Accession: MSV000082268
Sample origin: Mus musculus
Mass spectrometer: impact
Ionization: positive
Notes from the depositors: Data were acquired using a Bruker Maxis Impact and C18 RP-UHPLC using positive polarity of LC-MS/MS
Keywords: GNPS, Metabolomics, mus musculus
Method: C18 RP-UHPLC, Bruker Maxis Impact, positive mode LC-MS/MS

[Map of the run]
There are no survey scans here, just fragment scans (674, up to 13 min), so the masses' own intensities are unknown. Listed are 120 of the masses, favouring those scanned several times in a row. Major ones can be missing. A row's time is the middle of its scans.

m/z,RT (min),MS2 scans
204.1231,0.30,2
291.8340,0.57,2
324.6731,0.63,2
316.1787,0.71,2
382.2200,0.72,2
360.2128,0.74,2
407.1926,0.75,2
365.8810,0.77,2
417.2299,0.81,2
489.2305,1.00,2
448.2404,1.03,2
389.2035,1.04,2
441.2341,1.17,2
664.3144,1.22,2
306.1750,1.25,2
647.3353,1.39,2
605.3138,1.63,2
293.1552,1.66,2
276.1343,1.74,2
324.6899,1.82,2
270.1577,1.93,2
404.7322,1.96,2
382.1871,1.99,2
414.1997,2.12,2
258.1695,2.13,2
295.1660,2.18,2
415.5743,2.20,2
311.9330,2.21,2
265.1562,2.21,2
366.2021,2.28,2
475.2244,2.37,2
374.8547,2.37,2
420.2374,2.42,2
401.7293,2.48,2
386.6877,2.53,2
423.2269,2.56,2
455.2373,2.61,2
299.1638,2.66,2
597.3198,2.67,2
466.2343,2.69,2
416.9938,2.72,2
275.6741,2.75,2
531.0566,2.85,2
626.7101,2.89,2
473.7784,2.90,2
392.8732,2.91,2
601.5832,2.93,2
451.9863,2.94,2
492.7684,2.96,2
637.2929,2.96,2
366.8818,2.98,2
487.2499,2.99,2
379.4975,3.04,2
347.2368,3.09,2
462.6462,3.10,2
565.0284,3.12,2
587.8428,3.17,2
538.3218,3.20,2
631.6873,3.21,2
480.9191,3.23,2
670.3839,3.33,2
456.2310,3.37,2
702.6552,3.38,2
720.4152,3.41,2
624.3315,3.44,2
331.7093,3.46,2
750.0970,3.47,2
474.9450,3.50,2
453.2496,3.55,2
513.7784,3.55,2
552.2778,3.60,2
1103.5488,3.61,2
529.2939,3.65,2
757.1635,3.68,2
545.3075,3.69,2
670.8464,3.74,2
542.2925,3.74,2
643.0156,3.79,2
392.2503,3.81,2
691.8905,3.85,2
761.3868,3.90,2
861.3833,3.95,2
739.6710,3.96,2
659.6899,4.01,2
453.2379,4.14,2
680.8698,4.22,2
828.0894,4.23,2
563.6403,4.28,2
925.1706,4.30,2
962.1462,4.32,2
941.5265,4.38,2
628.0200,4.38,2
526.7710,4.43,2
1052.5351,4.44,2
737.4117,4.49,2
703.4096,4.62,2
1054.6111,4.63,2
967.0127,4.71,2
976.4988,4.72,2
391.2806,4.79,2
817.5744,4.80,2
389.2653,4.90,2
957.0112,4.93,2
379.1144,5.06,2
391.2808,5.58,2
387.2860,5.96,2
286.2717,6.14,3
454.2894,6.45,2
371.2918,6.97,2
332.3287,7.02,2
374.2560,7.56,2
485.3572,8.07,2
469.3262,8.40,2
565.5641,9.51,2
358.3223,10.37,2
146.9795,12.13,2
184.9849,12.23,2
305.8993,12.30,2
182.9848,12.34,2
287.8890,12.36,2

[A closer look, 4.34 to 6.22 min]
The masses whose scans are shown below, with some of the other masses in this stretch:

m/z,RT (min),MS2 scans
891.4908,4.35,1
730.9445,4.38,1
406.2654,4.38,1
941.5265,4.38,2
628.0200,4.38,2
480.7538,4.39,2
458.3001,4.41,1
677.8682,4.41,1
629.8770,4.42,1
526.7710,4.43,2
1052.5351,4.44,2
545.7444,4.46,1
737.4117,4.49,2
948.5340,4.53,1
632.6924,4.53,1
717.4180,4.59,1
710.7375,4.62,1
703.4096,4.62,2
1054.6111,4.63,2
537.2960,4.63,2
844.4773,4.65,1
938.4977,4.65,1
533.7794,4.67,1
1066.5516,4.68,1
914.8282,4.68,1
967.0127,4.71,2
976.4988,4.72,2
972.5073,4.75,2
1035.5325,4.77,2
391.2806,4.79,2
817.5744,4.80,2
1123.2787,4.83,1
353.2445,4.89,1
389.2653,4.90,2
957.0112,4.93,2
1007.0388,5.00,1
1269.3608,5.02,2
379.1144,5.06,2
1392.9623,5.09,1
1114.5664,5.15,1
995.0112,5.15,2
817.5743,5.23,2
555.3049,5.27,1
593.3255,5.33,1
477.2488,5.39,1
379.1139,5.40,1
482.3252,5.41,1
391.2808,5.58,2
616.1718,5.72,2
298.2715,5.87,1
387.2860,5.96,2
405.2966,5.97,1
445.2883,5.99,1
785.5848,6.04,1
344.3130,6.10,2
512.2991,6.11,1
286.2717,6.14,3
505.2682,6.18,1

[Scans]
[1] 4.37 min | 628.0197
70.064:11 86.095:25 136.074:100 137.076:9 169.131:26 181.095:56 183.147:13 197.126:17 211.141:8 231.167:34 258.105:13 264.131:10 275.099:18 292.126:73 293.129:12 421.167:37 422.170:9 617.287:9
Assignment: Low-mass fragments fit 86.095 C5H12N+, 70.064 C4H8N+. Often a marker: 86.095 (leucine or isoleucine immonium); isomers are possible.

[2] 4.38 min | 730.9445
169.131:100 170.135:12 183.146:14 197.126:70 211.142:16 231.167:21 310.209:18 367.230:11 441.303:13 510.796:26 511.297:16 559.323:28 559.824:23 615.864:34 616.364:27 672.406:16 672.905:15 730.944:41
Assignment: No annotation.

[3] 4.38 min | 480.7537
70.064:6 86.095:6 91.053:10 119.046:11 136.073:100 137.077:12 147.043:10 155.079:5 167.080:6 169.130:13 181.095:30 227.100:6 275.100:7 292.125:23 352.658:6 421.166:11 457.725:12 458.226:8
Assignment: Low-mass fragments fit 167.080 C8H11N2O2+, 91.053 C7H7+, 86.095 C5H12N+, 70.064 C4H8N+.

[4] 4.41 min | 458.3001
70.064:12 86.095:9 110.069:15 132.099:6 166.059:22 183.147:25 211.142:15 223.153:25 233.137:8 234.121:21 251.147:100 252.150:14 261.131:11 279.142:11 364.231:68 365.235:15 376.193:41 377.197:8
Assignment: Low-mass fragments fit 110.069 C5H8N3+, 86.095 C5H12N+, 70.064 C4H8N+. Often a marker: 110.069 (histidine immonium); isomers are possible.

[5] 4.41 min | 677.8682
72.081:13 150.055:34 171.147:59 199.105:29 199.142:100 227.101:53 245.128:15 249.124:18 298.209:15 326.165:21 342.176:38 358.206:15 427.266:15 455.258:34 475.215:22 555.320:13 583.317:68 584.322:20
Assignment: Low-mass fragments fit 72.081 C4H10N+.

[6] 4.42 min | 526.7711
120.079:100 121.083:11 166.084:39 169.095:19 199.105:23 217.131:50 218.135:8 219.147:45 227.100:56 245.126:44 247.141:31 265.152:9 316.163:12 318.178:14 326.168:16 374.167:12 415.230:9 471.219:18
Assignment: No annotation.

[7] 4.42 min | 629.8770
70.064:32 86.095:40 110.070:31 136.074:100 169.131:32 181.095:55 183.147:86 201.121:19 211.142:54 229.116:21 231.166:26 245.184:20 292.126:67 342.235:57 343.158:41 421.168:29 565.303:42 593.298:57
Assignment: Low-mass fragments fit 110.070 C5H8N3+, 86.095 C5H12N+, 70.064 C4H8N+. Often a marker: 110.070 (histidine immonium), 86.095 (leucine or isoleucine immonium), 70.064 (proline immonium); isomers are possible.

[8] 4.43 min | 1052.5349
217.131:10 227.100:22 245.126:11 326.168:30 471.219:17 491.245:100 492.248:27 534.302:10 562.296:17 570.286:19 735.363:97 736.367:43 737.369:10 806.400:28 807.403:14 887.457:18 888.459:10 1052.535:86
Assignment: Tentatively CC(NC(=O)C(NC(=O)C(N)Cc1ccccc1)C(C)C)C(=O)N1CCCC1C(=O)NC(Cc1ccccc1)C(=O)N1CCCC1C(=O)NC(CCC(=O)O)C(=O)NC(C(=O)NC(Cc1ccccc1)C(=O)O)C(C)C or a related isomer (C55H73N9O12, [M+H]+). Likely class: Carboxylic acids and derivatives.
Peaks: 217.131: C13H17N2O+; 227.100: C10H15N2O4+; 245.126: C14H17N2O2+; 1052.535: C55H74N9O12+ (precursor)

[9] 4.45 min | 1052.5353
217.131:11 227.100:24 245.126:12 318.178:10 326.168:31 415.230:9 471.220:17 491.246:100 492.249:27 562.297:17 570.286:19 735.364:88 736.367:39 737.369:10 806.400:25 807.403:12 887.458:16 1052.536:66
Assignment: Tentatively CC(NC(=O)C(NC(=O)C(N)Cc1ccccc1)C(C)C)C(=O)N1CCCC1C(=O)NC(Cc1ccccc1)C(=O)N1CCCC1C(=O)NC(CCC(=O)O)C(=O)NC(C(=O)NC(Cc1ccccc1)C(=O)O)C(C)C or a related isomer (C55H73N9O12, [M+H]+). Likely class: Carboxylic acids and derivatives.
Peaks: 217.131: C13H17N2O+; 227.100: C10H15N2O4+; 245.126: C14H17N2O2+; 318.178: C17H24N3O3+; 1052.536: C55H74N9O12+ (precursor)

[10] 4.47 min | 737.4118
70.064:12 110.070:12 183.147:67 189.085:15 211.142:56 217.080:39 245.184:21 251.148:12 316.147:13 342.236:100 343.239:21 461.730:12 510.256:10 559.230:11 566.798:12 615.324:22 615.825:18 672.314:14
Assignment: Low-mass fragments fit 110.070 C5H8N3+, 70.064 C4H8N+.

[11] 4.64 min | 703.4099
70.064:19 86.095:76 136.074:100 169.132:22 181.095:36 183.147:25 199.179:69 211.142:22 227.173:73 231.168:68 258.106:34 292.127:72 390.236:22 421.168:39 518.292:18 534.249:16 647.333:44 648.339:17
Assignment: Low-mass fragments fit 86.095 C5H12N+, 70.064 C4H8N+. Often a marker: 86.095 (leucine or isoleucine immonium), 70.064 (proline immonium); isomers are possible.

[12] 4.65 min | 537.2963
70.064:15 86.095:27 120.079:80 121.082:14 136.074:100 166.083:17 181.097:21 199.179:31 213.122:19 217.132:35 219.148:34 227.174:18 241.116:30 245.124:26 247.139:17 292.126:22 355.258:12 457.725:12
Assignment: Low-mass fragments fit 86.095 C5H12N+. Often a marker: 86.095 (leucine or isoleucine immonium); isomers are possible.

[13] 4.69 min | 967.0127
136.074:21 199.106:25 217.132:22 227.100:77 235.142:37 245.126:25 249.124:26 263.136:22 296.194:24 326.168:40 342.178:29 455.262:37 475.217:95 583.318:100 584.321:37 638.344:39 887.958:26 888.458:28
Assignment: Unknown.

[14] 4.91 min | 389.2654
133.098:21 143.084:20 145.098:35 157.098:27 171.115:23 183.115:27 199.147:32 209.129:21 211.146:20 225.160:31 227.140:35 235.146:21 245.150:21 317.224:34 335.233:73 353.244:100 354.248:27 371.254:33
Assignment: Tentatively 7-Ketodeoxycholic acid, CC(CCC(=O)O)C1CCC2C3C(=O)CC4CC(O)CCC4(C)C3CC(O)C12C or a related isomer (C24H38O5, [M+H-H2O]+). Likely class: Steroids and steroid derivatives.
Peaks: 143.084: C11H11+; 171.115: C13H15+; 183.115: C14H15+; 199.147: C15H19+; 209.129: C16H17+; 211.146: C16H19+; 227.140: C16H19O+; 245.150: C16H21O2+; 317.224: C24H29+; 335.233: C24H31O+; 353.244: C24H33O2+; 371.254: C24H35O3+
Structure candidates, most likely first: 7-Ketodeoxycholic acid, CC(CCC(=O)O)C1CCC2C3C(=O)CC4CC(O)CCC4(C)C3CC(O)C12C as [M+H-H2O]+ 15%; CC(CCC(=O)O)C1CCC2C3=CCC4CC(O)CCC4(C)C3=CC(O)C21C as [M+H]+ 4%; not listed 81%

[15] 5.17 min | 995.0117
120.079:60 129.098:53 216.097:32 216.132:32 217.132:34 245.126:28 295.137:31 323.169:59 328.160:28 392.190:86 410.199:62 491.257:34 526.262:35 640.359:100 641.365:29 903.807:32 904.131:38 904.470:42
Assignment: Unassigned.

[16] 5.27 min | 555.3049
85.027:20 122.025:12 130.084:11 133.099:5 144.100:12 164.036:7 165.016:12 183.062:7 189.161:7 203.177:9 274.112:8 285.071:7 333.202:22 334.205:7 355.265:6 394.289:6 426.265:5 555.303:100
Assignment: Mass differences fit C5H7NO3 to 426.265. Low-mass fragments fit 85.027 C4H5O2+.

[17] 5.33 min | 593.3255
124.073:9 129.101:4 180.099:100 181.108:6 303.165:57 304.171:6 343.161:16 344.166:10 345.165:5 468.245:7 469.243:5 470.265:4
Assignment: [M+H]+ of C33H44N4O6; best candidate, uncertain: Urobilinogen, CCC1=C(C)C(Cc2[nH]c(Cc3[nH]c(CC4NC(=O)C(C)=C4CC)c(C)c3CCC(=O)O)c(CCC(=O)O)c2C)NC1=O. Likely class: Tetrapyrroles and derivatives.
Peaks: 180.099: C8H12N4O+•; 343.161: C19H23N2O4+; 344.166: C14H24N4O6+•; 468.245: C26H34N3O5+; 470.265: C31H36NO3+
Structure candidates for C33H44N4O6 [M+H]+, most likely first: Urobilinogen, CCC1=C(C)C(Cc2[nH]c(Cc3[nH]c(CC4NC(=O)C(C)=C4CC)c(C)c3CCC(=O)O)c(CCC(=O)O)c2C)NC1=O 69%; CCC1=C(C)C(Cc2[nH]c(Cc3[nH]c(CC4NC(=O)C(CC)=C4C)c(C)c3CCC(=O)O)c(CCC(=O)O)c2C)NC1=O 6%; not listed 25%

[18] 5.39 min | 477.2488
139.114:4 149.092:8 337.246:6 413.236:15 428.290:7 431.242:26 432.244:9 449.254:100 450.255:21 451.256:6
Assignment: Mass differences fit CO to 449.254, CH2O2 to 431.242.

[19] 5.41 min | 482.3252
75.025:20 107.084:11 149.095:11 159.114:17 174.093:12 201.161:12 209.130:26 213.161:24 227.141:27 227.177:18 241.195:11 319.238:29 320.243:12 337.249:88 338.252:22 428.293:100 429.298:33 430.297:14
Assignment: [M+H]+ of C27H47NO4S; best candidate, uncertain: CSCCNC(=O)CCC(C)C1CCC2C3C(O)CC4CC(O)CCC4(C)C3CC(O)C12C. Likely class: Steroids and steroid derivatives.
Peaks: 75.025: C3H7S+; 107.084: C8H11+; 149.095: C10H13O+; 174.093: C8H16NOS+; 201.161: C15H21+; 209.130: C16H17+; 213.161: C16H21+; 227.141: C16H19O+; 227.177: C17H23+; 241.195: C15H29S+; 319.238: C24H31+; 337.249: C24H33O+; 428.293: C27H42NOS+
Structure candidates for C27H47NO4S [M+H]+, most likely first: CSCCNC(=O)CCC(C)C1CCC2C3C(O)CC4CC(O)CCC4(C)C3CC(O)C12C 52%; CSCCNC(=O)CCC(C)C1CCC2C3C(O)C(O)C4CC(O)CCC4(C)C3CCC12C 9%; not listed 39%

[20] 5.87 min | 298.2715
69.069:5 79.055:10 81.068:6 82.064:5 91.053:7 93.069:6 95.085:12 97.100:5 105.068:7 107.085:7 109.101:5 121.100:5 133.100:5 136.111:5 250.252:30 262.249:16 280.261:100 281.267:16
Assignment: Tentatively the lipid SPB 18:2;O2 (C18H35NO2, [M+H]+).
Peaks: 69.069: C5H9+; 81.068: C6H9+; 82.064: C5H8N+; 91.053: C7H7+; 93.069: C7H9+; 95.085: C7H11+; 97.100: C7H13+; 105.068: C8H9+; 107.085: C8H11+; 109.101: C8H13+; 121.100: C9H13+; 133.100: C10H13+; 136.111: C9H14N+; 250.252: C17H32N+; 262.249: C18H32N+; 280.261: C18H34NO+

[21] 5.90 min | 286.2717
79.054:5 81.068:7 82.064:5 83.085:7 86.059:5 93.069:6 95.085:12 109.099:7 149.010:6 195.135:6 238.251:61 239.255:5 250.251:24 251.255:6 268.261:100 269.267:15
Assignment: C17H36NO2+; most likely C17H35NO2 as [M+H]+. No structure assigned. Likely class: Organooxygen compounds.
Peaks: 79.054: C6H7+; 81.068: C6H9+; 82.064: C5H8N+; 83.085: C6H11+; 86.059: C4H8NO+; 93.069: C7H9+; 95.085: C7H11+; 109.099: C8H13+; 238.251: C16H32N+; 250.251: C17H32N+; 268.261: C17H34NO+

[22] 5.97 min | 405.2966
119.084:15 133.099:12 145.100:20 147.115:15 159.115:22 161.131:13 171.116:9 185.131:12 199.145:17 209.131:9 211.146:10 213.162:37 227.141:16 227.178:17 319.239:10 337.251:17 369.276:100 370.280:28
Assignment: C25H41O4+; most likely C25H40O4 as [M+H]+. No structure assigned. Likely class: Steroids and steroid derivatives.
Peaks: 119.084: C9H11+; 133.099: C10H13+; 145.100: C11H13+; 147.115: C11H15+; 159.115: C12H15+; 161.131: C12H17+; 171.116: C13H15+; 185.131: C14H17+; 209.131: C16H17+; 211.146: C16H19+; 213.162: C16H21+; 227.178: C17H23+; 319.239: C24H31+; 337.251: C24H33O+; 369.276: C25H37O2+
Structure candidates for C25H40O4 [M+H]+, most likely first: COC(=O)CCC(C)C1CCC2C3C(=O)CC4CC(O)CCC4(C)C3CCC12C 24%; COC(=O)CCC(C)C1CCC2C3CC(=O)C4CC(O)CCC4(C)C3CCC12C 8%; not listed 68%

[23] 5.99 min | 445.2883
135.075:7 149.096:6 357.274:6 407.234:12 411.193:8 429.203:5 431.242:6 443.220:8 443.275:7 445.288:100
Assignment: Composition C25H42NaO5+; not identified further. Another ion of the same compound would help confirm this.

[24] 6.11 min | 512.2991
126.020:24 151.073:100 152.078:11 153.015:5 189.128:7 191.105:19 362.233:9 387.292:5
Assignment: C27H46NO6S+; most likely C27H45NO6S as [M+H]+. No structure assigned. Some main peaks are unassigned, so the spectrum may be mixed.

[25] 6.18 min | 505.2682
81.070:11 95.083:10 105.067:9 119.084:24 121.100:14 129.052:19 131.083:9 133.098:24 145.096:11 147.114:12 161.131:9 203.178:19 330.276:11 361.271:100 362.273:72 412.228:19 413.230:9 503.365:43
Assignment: Low-mass fragments fit 161.131 C12H17+, 121.100 C9H13+, 119.084 C9H11+, 81.070 C6H9+.

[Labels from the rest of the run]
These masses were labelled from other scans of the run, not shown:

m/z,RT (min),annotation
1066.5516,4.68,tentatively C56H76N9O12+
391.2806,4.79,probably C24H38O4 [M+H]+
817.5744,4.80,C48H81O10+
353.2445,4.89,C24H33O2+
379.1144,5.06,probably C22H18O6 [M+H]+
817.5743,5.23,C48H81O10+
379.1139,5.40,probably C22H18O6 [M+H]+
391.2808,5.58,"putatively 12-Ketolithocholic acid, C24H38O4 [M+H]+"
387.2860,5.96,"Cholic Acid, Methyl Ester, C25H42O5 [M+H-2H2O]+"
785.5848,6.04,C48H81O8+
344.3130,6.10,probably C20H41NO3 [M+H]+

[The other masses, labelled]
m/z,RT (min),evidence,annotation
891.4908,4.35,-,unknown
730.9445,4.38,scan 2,unknown
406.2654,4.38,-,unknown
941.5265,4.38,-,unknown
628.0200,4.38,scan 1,unknown
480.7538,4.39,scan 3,unknown
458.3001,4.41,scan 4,unknown
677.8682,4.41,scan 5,unknown
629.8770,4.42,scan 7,unknown
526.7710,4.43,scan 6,unknown
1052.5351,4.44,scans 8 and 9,"tentatively CC(NC(=O)C(NC(=O)C(N)Cc1ccccc1)C(C)C)C(=O)N1CCCC1C(=O)NC(Cc1ccccc1)C(=O)N1CCCC1C(=O)NC(CCC(=O)O)C(=O)NC(C(=O)NC(Cc1ccccc1)C(=O)O)C(C)C or an isomer, C55H73N9O12 [M+H]+"
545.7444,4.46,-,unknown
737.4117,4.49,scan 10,unknown
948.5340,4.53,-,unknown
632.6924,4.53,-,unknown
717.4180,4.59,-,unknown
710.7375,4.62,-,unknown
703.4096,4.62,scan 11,unknown
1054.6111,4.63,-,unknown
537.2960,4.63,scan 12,unknown
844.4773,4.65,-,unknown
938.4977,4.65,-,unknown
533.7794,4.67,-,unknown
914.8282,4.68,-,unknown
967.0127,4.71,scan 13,unknown
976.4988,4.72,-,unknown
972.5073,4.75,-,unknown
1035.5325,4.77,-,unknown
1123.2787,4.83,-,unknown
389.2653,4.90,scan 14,"tentatively 7-Ketodeoxycholic acid or an isomer, C24H38O5 [M+H-H2O]+"
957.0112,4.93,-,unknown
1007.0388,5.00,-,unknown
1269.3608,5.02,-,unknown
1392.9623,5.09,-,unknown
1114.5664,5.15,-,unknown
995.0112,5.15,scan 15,unknown
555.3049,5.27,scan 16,unknown
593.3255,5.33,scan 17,"tentatively Urobilinogen, C33H44N4O6 [M+H]+"
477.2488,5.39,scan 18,unknown
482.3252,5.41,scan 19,"tentatively CSCCNC(=O)CCC(C)C1CCC2C3C(O)CC4CC(O)CCC4(C)C3CC(O)C12C, C27H47NO4S [M+H]+"
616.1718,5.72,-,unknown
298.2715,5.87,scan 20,"tentatively SPB 18:2;O2, C18H35NO2 [M+H]+"
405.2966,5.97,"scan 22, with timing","probably [M+H-H2O]+ of the molecule that gives 387.2860 (Cholic Acid, Methyl Ester)"
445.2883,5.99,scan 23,probably C25H42NaO5+
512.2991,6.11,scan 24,probably C27H45NO6S [M+H]+ (the spectrum may be mixed)
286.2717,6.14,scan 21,probably C17H35NO2 [M+H]+
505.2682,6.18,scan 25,unknown

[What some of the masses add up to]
- At 5.96 min, 2 masses probably come from one molecule, Cholic Acid, Methyl Ester (C25H42O5): 387.2860 [M+H-2H2O]+ and 405.2966 [M+H-H2O]+.